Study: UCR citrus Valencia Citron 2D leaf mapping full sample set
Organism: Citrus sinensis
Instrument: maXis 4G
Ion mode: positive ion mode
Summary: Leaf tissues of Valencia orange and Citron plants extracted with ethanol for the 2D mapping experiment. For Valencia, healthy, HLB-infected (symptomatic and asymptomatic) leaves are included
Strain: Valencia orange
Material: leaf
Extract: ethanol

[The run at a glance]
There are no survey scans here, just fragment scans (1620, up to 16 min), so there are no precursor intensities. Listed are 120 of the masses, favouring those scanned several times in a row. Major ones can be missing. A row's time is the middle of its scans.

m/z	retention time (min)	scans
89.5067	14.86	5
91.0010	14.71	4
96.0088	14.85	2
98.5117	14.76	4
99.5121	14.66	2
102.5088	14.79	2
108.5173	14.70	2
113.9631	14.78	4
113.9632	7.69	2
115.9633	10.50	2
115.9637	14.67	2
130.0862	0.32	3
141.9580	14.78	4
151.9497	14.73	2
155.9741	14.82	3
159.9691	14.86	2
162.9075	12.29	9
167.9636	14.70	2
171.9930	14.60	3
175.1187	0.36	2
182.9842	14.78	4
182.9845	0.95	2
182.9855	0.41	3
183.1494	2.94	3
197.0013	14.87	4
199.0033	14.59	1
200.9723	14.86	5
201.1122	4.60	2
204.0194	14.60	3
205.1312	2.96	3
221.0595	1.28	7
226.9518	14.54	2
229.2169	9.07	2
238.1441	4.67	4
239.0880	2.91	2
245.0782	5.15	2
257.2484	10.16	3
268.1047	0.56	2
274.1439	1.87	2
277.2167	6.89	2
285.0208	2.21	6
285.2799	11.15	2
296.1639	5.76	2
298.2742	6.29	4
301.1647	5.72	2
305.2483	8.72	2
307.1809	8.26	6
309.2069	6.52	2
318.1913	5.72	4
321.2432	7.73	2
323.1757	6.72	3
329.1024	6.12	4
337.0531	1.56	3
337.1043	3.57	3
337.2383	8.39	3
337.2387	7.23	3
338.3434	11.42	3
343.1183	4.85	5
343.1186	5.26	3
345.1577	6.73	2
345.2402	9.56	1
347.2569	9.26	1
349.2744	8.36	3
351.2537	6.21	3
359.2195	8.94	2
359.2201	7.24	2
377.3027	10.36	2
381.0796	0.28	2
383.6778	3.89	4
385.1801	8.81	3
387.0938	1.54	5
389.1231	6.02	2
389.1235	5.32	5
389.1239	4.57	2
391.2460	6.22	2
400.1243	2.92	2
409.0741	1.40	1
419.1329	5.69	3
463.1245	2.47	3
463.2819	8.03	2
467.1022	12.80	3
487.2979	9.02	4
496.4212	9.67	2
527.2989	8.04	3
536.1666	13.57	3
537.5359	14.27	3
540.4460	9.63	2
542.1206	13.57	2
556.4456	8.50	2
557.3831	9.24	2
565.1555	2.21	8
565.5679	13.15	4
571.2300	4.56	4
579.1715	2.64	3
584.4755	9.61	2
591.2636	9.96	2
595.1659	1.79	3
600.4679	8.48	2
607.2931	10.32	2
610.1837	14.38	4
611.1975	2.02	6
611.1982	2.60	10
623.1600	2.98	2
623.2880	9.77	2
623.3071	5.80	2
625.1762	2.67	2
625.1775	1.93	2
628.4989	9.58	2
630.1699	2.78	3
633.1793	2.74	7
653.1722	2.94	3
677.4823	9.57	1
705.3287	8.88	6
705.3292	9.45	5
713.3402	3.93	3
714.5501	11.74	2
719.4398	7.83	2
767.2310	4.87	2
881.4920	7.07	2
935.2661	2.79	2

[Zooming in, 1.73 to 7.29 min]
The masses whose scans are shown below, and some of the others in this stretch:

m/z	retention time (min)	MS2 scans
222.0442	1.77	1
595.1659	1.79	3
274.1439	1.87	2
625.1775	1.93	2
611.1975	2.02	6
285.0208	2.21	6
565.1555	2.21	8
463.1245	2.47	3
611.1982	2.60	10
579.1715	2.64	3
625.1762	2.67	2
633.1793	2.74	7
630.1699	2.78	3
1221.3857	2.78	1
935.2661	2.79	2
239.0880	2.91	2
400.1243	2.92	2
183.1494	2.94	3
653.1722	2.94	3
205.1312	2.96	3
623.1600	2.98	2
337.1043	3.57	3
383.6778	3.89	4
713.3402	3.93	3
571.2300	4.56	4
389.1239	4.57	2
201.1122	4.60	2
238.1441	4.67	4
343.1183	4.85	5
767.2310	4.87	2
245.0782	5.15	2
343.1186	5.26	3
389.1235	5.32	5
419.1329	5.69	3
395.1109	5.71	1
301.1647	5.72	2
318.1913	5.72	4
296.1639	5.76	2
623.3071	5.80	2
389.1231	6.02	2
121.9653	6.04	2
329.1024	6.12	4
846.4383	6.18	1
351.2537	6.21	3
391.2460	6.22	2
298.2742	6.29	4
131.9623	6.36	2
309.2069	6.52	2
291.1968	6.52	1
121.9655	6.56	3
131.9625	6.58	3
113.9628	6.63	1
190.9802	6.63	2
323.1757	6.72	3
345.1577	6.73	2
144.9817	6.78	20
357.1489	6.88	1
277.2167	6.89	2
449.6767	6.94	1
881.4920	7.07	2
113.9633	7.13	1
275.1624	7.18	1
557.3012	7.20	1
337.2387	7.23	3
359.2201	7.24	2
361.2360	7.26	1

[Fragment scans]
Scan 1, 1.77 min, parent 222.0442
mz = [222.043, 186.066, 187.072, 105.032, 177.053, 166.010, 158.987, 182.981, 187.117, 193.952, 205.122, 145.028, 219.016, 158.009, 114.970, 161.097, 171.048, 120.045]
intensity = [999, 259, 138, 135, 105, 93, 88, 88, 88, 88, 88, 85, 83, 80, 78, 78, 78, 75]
The ion is C10H9ClN3O+. A better scan would help confirm this.

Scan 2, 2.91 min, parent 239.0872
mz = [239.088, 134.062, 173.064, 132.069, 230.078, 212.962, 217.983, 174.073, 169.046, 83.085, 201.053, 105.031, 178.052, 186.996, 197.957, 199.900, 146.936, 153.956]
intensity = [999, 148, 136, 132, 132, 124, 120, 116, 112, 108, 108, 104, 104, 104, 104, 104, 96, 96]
Best ion formula, uncertain: C10H16NaO5+. Another ion of the same compound would help confirm this.

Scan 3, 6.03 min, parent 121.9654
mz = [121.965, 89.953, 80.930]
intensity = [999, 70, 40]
Likely inorganic or metal-containing ion. A better scan would help confirm this. (p = 0.75)

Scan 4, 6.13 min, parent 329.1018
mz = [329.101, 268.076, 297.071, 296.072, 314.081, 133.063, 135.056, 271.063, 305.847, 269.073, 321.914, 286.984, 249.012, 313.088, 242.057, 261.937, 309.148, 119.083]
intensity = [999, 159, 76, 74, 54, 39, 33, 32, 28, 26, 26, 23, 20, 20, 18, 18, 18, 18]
Best ion formula, uncertain: C18H17O6+.

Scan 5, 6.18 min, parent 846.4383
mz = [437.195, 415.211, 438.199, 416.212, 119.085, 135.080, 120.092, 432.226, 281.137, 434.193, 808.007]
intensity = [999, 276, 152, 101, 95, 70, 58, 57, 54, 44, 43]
Tentatively Dimethyldibenzylidene sorbitol, Cc1ccc(C2OC3COC(c4ccc(C)c(C)c4)OC3C(C(O)CO)O2)cc1C or a related isomer (C24H30O6, [2M+NH4]+). Another ion of the same compound would help confirm this. (p = 0.68).
Peak formulas, by exact mass: 119.085 C9H11+; 135.080 C9H11O+; 281.137 C15H21O5+; 415.211 C24H31O6+; 437.195 C26H29O6+

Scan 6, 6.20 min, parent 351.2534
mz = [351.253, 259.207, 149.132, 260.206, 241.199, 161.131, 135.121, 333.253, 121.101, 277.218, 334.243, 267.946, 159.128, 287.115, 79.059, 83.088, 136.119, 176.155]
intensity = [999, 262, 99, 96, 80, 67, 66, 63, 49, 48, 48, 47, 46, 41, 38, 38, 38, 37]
C21H35O4+; most likely C21H34O4 as [M+H]+. No structure assigned.

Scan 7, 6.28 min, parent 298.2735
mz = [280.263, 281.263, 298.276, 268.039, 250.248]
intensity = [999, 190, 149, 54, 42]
C18H36NO2+; most likely C18H35NO2 as [M+H]+. No structure assigned. (p = 0.83).
Chance of each structure for C18H35NO2 [M+H]+: Cassine, CC(=O)CCCCCCCCCCC1CCC(O)C(C)N1, p=0.15; other, p=0.85
Peak formulas, by exact mass: 280.263 C18H34NO+ (H2O lost); 298.276 precursor

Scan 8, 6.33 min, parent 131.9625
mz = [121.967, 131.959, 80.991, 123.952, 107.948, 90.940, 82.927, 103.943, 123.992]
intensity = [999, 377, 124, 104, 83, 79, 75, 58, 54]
Likely inorganic or metal-containing ion. (p = 0.80)

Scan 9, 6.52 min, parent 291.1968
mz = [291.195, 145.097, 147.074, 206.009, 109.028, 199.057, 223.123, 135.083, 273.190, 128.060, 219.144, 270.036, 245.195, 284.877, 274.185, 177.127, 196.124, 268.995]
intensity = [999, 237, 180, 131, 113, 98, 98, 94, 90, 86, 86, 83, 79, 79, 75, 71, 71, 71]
Best ion formula, uncertain: C18H27O3+. A better scan would help confirm this.

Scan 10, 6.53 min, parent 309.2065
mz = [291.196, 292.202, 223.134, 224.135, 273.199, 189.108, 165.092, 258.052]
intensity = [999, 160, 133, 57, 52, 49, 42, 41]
Best ion formula, uncertain: C18H29O4+. (p = 0.89).
Peak formulas, by exact mass: 223.134 C13H19O3+ (C5H10O lost); 291.196 C18H27O3+ (H2O lost)

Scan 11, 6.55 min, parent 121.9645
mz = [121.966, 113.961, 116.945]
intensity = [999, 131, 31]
Likely inorganic or metal-containing ion. A better scan would help confirm this. (p = 0.76)

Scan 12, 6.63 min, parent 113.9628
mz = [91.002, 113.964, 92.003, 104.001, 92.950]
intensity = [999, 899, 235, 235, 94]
Likely inorganic or metal-containing ion. A better scan would help confirm this. (p = 0.70)

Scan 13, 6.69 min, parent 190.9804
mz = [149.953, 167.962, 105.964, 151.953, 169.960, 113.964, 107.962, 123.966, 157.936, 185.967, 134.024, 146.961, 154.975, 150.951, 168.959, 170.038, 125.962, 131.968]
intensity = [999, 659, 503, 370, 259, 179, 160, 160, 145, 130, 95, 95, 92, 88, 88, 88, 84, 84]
Likely inorganic or metal-containing ion. (p = 0.80)

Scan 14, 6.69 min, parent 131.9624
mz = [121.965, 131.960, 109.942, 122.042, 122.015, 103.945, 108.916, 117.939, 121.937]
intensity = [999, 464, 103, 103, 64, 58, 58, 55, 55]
Likely inorganic or metal-containing ion. (p = 0.80)

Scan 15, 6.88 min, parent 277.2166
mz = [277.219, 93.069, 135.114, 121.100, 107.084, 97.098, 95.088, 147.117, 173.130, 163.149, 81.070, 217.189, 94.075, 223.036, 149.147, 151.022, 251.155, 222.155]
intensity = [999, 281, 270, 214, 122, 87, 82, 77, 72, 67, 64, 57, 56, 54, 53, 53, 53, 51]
No formula scored well. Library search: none.

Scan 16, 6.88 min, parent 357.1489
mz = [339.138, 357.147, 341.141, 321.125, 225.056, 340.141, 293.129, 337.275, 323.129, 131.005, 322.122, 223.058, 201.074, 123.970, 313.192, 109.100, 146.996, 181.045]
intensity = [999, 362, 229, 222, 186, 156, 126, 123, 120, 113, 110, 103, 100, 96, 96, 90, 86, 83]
Neutral losses: H2O to 339.138. No formula scored well. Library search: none.

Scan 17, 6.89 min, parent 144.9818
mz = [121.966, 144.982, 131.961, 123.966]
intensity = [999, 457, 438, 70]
Likely inorganic or metal-containing ion. (p = 0.80)

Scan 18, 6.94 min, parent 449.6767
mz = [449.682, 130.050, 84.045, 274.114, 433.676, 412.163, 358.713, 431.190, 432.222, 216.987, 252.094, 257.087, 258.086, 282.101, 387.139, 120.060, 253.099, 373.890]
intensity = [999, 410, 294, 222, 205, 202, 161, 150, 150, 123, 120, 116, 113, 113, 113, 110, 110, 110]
No formula scored well. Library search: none.

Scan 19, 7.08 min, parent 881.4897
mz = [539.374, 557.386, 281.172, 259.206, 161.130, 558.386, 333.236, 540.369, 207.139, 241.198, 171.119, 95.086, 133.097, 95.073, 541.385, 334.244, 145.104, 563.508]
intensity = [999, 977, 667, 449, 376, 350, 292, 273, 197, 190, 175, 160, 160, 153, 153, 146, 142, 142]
Neutral losses: C12H20O10 to 557.386. No formula scored well. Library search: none.

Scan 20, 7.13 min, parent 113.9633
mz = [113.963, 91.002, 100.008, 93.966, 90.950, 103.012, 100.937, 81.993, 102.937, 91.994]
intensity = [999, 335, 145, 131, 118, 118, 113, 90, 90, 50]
Likely inorganic or metal-containing ion. A better scan would help confirm this. (p = 0.68)

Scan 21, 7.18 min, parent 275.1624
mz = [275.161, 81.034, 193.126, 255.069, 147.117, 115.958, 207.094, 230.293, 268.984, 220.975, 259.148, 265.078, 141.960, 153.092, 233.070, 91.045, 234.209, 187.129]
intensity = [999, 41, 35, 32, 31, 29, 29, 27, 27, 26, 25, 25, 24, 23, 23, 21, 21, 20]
The ion is C15H24NaO3+. Another ion of the same compound would help confirm this.

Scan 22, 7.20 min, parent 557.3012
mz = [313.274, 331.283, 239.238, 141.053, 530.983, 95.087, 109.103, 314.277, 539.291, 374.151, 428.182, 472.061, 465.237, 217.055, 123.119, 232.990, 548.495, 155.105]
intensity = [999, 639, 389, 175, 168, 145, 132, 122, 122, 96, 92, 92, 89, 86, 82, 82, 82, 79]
Tentatively the lipid SQMG 16:0 (C25H48O11S, [M+H]+). (p = 0.66).
Peak formulas, by exact mass: 141.053 C7H9O3+; 217.055 C5H13O9+; 313.274 C19H37O3+; 331.283 C19H39O4+; 539.291 C25H47O10S+ (H2O lost)

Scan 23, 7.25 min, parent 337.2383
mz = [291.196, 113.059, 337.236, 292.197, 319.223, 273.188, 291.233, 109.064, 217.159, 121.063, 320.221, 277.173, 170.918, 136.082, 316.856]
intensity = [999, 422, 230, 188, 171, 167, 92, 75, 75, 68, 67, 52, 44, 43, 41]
The ion is C20H33O4+. A better scan would help confirm this. (p = 0.95).
Peak formulas, by exact mass: 109.064 C7H9O+; 113.059 C6H9O2+; 217.159 C15H21O+; 291.196 C18H27O3+ (C2H6O lost); 291.233 C19H31O2+ (CH2O2 lost); 337.236 precursor

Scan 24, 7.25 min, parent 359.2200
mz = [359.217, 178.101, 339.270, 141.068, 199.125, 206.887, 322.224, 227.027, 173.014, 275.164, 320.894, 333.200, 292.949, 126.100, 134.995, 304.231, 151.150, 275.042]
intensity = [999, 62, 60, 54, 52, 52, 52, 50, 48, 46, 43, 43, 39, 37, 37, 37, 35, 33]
Best ion formula, uncertain: C20H32NaO4+. A better scan would help confirm this.

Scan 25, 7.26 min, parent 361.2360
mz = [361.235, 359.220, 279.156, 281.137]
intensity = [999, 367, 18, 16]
Best ion formula, uncertain: C20H34NaO4+. A better scan would help confirm this.

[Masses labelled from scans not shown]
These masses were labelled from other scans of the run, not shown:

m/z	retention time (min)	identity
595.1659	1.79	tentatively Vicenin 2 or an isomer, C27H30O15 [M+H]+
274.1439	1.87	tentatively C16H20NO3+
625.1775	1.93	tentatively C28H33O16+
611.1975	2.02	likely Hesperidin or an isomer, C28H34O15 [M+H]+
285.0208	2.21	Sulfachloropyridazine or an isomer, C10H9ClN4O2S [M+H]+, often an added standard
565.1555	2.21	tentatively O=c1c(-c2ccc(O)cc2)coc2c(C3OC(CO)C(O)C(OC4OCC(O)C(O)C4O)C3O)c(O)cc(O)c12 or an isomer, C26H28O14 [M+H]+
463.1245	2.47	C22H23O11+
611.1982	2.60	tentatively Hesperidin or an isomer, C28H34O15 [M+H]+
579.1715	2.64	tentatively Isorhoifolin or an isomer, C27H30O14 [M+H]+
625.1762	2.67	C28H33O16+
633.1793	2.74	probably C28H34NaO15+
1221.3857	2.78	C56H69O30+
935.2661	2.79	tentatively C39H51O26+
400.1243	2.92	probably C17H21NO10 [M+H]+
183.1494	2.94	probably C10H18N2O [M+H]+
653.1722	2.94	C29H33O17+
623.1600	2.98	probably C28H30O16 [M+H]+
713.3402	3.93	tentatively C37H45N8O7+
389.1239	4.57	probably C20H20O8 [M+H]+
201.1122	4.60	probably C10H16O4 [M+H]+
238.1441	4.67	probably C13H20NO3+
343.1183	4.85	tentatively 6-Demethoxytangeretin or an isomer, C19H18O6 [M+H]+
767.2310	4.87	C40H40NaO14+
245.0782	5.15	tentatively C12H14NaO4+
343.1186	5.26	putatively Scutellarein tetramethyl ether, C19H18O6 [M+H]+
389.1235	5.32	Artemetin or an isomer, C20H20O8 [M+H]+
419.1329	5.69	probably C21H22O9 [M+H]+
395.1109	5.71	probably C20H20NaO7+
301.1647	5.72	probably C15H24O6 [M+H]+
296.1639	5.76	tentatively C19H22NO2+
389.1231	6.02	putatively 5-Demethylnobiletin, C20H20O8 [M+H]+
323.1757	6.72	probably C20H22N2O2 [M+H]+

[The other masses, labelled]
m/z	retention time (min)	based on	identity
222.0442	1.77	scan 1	probably C10H9ClN3O+
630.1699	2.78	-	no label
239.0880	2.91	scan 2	tentatively C10H16NaO5+
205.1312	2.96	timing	probably [M+Na]+ of the molecule that gives 183.1494 (C10H18N2O)
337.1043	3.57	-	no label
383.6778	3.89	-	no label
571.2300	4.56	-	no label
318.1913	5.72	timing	probably [M+NH4]+ of the molecule that gives 301.1647 (C15H24O6)
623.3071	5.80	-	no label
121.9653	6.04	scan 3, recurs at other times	probably an inorganic or metal-containing ion (perhaps background, or a peak's tail)
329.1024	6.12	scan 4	tentatively C18H17O6+
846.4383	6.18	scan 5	tentatively Dimethyldibenzylidene sorbitol or an isomer, C24H30O6 [2M+NH4]+
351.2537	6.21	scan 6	probably C21H34O4 [M+H]+
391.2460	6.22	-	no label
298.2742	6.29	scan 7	probably C18H35NO2 [M+H]+
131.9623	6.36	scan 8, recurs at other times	probably an inorganic or metal-containing ion (perhaps background, or a peak's tail)
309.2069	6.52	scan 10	tentatively C18H29O4+
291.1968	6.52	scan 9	tentatively C18H27O3+
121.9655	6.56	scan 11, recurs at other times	probably an inorganic or metal-containing ion (perhaps background, or a peak's tail)
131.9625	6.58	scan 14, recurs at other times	probably an inorganic or metal-containing ion (perhaps background, or a peak's tail)
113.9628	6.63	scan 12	probably an inorganic or metal-containing ion
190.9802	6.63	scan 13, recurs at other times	probably an inorganic or metal-containing ion (perhaps background, or a peak's tail)
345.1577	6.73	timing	probably [M+Na]+ of the molecule that gives 323.1757 (C20H22N2O2)
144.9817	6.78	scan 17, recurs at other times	probably an inorganic or metal-containing ion (perhaps background, or a peak's tail)
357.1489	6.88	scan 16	no label
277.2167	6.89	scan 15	no label
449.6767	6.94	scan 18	no label
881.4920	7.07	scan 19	no label
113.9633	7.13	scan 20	probably an inorganic or metal-containing ion
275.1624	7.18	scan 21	probably C15H24NaO3+
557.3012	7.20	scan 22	tentatively SQMG 16:0, C25H48O11S [M+H]+
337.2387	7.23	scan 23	probably C20H33O4+
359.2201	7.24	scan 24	tentatively C20H32NaO4+
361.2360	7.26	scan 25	tentatively C20H34NaO4+

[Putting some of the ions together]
- At 2.94 min, 2 masses probably come from one molecule, C10H18N2O: 183.1494 [M+H]+ and 205.1312 [M+Na]+.
- At 5.72 min, 2 masses probably come from one molecule, C15H24O6: 301.1647 [M+H]+ and 318.1913 [M+NH4]+.
- At 6.72 min, 2 masses probably come from one molecule, C20H22N2O2: 323.1757 [M+H]+ and 345.1577 [M+Na]+.